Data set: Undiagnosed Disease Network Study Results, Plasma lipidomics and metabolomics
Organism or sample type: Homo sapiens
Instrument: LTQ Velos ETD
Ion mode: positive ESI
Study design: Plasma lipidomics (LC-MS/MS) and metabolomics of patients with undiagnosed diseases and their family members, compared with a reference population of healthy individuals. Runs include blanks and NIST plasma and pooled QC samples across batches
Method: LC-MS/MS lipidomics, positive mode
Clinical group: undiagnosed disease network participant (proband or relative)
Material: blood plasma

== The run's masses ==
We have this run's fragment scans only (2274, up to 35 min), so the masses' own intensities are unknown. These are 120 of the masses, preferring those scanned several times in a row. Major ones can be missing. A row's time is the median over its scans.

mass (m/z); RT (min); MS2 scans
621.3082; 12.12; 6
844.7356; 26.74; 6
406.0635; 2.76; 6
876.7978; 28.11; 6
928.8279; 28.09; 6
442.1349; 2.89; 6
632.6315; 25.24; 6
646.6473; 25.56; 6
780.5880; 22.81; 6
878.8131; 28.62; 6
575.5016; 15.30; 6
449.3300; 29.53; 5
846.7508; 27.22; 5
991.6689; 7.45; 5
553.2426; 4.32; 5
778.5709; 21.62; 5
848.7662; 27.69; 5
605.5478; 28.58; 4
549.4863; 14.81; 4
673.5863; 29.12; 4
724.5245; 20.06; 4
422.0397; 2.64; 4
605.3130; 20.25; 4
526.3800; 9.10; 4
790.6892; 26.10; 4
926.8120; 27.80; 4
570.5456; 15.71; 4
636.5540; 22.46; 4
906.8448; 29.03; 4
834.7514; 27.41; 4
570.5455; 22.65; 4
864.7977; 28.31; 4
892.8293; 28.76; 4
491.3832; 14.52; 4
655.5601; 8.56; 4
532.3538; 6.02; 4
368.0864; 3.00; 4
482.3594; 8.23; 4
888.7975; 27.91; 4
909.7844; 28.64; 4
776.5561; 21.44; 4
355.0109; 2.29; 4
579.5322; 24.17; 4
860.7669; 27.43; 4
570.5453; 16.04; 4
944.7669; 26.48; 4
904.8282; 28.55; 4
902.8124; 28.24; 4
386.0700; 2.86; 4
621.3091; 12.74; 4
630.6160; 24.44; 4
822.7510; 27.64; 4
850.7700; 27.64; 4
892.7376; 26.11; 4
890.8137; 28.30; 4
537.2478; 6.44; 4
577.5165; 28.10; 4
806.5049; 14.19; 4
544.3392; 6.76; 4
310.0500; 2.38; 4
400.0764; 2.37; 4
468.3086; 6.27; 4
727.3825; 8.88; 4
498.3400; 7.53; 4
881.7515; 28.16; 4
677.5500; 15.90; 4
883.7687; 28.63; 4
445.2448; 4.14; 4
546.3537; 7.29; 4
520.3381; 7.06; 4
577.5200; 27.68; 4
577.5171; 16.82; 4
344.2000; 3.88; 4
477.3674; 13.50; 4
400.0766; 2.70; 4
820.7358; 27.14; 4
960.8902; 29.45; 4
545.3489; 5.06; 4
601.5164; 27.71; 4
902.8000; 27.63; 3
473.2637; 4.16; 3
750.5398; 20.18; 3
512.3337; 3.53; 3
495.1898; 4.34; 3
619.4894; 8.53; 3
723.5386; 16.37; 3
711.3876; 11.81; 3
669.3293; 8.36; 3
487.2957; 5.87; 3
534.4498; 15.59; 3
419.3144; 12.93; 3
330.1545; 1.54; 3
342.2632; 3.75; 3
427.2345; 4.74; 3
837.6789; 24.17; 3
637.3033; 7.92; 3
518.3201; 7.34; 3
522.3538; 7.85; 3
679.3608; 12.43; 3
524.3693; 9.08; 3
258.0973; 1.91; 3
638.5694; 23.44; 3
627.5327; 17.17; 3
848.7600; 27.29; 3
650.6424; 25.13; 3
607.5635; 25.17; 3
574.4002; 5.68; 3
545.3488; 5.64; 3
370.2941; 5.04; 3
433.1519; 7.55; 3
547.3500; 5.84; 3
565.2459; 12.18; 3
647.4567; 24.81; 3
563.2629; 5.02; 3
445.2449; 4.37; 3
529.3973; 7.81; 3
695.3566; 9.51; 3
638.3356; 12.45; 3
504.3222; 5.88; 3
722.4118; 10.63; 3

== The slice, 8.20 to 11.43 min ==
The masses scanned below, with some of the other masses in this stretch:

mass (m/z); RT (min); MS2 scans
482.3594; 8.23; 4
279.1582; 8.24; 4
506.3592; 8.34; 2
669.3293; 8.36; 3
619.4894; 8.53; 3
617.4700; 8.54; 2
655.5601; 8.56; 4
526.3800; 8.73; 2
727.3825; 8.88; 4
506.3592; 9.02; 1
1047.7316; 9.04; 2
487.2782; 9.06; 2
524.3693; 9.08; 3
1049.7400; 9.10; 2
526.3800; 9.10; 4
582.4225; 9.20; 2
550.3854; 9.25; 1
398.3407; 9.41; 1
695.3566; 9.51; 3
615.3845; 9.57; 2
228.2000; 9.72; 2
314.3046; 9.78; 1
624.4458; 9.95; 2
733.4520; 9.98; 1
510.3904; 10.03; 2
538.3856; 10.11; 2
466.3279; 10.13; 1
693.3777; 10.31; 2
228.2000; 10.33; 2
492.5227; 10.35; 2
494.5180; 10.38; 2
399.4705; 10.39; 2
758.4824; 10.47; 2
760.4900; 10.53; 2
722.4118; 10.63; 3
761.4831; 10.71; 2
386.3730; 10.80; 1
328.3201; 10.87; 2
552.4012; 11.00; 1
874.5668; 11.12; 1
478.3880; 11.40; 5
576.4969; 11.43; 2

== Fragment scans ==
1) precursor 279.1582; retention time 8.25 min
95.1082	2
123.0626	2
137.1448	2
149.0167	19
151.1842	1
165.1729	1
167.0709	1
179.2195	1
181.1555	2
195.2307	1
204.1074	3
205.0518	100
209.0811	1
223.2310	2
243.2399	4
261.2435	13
Composition C16H23O4+; not identified further. This scan alone may not settle the call. Much of the strong signal is not assigned to this ion.

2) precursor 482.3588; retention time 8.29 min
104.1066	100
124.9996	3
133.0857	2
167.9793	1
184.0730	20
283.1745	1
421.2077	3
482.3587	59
Likely the lipid LPC O-16:0 (C24H52NO6P, [M+H]+).
Annotated peaks:
  104.1066 = C5H14NO+
  184.0730 = C5H15NO4P+
  482.3587 = C24H53NO6P+ precursor

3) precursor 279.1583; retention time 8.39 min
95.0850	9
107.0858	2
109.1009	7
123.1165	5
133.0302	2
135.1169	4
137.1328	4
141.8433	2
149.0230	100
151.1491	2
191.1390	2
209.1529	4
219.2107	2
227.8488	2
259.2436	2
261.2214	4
Tentatively Dibutyl phthalate, CCCCOC(=O)c1ccccc1C(=O)OCCCC or a related isomer (C16H22O4, [M+H]+). Class: Benzene and substituted derivatives.
Annotated peaks:
  95.0850 = C7H11+
  109.1009 = C8H13+
  123.1165 = C9H15+
  135.1169 = C10H15+
  137.1328 = C10H17+
  149.0230 = C8H5O3+
  209.1529 = C13H21O2+ loss of C3H2O2

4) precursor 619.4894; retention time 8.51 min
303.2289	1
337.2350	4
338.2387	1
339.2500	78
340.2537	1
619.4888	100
Best ion formula, uncertain: C36H68NaO6+.
Annotated peaks:
  337.2350 = C18H34NaO4+
  339.2500 = C18H36NaO4+
  619.4888 = C36H68NaO6+ precursor

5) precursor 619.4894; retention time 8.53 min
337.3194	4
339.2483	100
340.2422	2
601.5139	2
Best ion formula, uncertain: C36H68NaO6+. This scan alone may not settle the call.
Annotated peaks:
  339.2483 = C18H36NaO4+

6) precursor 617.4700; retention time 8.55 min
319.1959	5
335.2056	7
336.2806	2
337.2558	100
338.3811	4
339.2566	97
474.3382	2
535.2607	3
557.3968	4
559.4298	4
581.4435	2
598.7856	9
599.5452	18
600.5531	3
Best ion formula, uncertain: C36H66NaO6+. This scan alone may not settle the call.

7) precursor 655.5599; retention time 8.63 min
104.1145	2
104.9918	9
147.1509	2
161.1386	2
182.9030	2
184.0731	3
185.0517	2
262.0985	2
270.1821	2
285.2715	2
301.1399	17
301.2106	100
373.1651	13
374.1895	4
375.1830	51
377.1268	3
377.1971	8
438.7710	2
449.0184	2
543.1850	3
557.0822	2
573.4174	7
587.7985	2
Best ion formula, uncertain: C38H75N2O6+. This scan alone may not settle the call.
Annotated peaks:
  301.2106 = C15H29N2O4+

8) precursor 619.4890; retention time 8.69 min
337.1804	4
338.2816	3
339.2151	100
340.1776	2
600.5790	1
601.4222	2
Best ion formula, uncertain: C36H68NaO6+. This scan alone may not settle the call.
Annotated peaks:
  339.2151 = C19H31O5+

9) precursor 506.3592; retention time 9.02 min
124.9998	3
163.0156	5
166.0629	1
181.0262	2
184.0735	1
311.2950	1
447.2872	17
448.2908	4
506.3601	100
[M+H]+ of LPC O-18:2, C26H52NO6P; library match, given at the level the spectrum supports. (ether lysophosphatidylcholine).
Annotated peaks:
  124.9998 = C2H6O4P+
  163.0156 = C5H8O4P+
  181.0262 = C5H10O5P+
  184.0735 = C5H15NO4P+
  447.2872 = C23H44O6P+ loss of C3H9N
  506.3601 = C26H53NO6P+ precursor

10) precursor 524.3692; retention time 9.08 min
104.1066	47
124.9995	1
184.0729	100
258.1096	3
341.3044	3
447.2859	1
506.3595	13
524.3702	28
Fragments are those of a lysophosphatidylcholine. Mass fits LPC 18:0, C26H54NO7P, as [M+H]+.
Annotated peaks:
  104.1066 = C5H14NO+
  184.0729 = C5H15NO4P+
  506.3595 = C26H53NO6P+ loss of H2O
  524.3702 = C26H55NO7P+ precursor

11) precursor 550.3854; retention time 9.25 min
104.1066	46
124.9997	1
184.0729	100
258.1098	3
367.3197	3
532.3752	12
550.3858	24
LPC 20:1, C28H56NO7P, [M+H]+; lysophosphatidylcholine by its class-specific fragments. Double-bond position and branching are not determined.
Annotated peaks:
  104.1066 = C5H14NO+
  184.0729 = C5H15NO4P+
  532.3752 = C28H55NO6P+ loss of H2O
  550.3858 = C28H57NO7P+ precursor

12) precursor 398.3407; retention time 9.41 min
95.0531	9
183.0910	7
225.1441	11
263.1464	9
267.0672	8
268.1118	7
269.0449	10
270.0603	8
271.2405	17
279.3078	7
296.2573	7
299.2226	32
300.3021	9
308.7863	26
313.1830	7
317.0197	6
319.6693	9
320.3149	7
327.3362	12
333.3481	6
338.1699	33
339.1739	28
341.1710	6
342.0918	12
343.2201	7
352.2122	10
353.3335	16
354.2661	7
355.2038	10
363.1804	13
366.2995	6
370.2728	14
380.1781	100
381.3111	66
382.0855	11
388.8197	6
Best ion formula, uncertain: C27H44NO+.

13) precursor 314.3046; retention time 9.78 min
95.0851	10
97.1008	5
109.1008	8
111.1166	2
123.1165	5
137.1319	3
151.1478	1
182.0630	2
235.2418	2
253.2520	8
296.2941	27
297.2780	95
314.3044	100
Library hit: Heptadecanoyl Ethanolamide; C19H39NO2; [M+H]+; C(CCCCCCC)CCCCCCCCC(=O)NCCO. Chain, branch and double-bond positions are not determined. Class: Organonitrogen compounds.
Annotated peaks:
  95.0851 = C7H11+
  97.1008 = C7H13+
  109.1008 = C8H13+
  111.1166 = C8H15+
  123.1165 = C9H15+
  253.2520 = C17H33O+ loss of C2H7NO
  296.2941 = C19H38NO+ loss of H2O
  297.2780 = C19H37O2+ loss of NH3
  314.3044 = C19H40NO2+ precursor

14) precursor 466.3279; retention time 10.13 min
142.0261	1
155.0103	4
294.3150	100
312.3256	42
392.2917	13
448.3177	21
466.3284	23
Likely formula C23H48NO6P ([M+H]+, ion C23H49NO6P+). Class: Glycerophospholipids.
Annotated peaks:
  155.0103 = C3H8O5P+
  294.3150 = C20H40N+
  312.3256 = C20H42NO+
  392.2917 = C20H43NO4P+ loss of C3H6O2
  448.3177 = C23H47NO5P+ loss of H2O
  466.3284 = C23H49NO6P+ precursor

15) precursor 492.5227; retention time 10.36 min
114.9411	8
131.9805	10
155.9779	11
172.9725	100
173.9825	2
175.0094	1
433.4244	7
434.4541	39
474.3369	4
Reads as inorganic or metal-containing ion.

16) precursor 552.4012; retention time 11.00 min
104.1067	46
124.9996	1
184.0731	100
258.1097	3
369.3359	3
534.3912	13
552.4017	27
Lipid: LPC 20:0 (C28H58NO7P, [M+H]+).
Annotated peaks:
  104.1067 = C5H14NO+
  184.0731 = C5H15NO4P+
  534.3912 = C28H57NO6P+ loss of H2O
  552.4017 = C28H59NO7P+ precursor

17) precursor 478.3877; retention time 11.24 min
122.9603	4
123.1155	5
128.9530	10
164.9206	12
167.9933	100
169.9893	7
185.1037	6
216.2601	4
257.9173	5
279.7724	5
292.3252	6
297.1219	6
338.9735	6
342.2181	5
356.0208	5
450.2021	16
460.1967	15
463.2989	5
Best ion formula, uncertain: C29H52NO4+. This scan alone may not settle the call. Much of the strong signal is not assigned to this ion.

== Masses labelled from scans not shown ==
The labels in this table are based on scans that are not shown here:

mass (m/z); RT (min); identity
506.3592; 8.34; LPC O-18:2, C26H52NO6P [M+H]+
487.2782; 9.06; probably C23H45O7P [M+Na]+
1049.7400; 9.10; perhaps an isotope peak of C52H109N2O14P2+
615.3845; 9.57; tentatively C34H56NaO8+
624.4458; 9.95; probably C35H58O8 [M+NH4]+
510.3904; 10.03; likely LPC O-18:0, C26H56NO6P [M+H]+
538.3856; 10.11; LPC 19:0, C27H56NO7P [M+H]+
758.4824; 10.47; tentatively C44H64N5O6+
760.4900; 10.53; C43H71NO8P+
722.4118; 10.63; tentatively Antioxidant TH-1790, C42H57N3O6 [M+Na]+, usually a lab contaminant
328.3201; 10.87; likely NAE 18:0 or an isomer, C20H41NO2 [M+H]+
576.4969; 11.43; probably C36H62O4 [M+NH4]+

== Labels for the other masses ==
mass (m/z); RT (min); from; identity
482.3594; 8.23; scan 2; likely LPC O-16:0, C24H52NO6P [M+H]+
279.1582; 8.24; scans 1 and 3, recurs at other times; tentatively Dibutyl phthalate or an isomer, C16H22O4 [M+H]+, usually a lab contaminant (perhaps background, or a peak's tail)
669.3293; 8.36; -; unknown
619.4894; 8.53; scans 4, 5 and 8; tentatively C36H68NaO6+
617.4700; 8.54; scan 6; tentatively C36H66NaO6+
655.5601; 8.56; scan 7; tentatively C38H75N2O6+
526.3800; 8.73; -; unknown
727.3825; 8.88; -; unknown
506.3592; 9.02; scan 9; putatively LPC O-18:2, C26H52NO6P [M+H]+
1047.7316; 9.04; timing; probably [2M+H]+ of the molecule that gives 524.3693 (LPC 18:0)
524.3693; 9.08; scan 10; LPC 18:0, C26H54NO7P [M+H]+
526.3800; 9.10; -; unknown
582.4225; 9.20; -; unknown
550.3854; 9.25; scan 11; LPC 20:1, C28H56NO7P [M+H]+
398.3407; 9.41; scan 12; tentatively C27H44NO+
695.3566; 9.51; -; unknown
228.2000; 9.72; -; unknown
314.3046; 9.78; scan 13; putatively Heptadecanoyl Ethanolamide or an isomer, C19H39NO2 [M+H]+
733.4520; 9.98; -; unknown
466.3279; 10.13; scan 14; probably C23H48NO6P [M+H]+
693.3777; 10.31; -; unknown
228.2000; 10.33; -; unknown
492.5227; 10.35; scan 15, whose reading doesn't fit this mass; unknown
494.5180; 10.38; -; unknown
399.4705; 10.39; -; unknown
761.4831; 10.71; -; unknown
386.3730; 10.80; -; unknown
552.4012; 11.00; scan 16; LPC 20:0, C28H58NO7P [M+H]+
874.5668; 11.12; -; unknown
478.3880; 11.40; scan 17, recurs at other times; tentatively C29H52NO4+ (the spectrum may be mixed) (perhaps background, or a peak's tail)

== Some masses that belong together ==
- At 9.08 min, 2 masses probably come from one molecule, LPC 18:0 (C26H54NO7P): 524.3693 [M+H]+ and 1047.7316 [2M+H]+.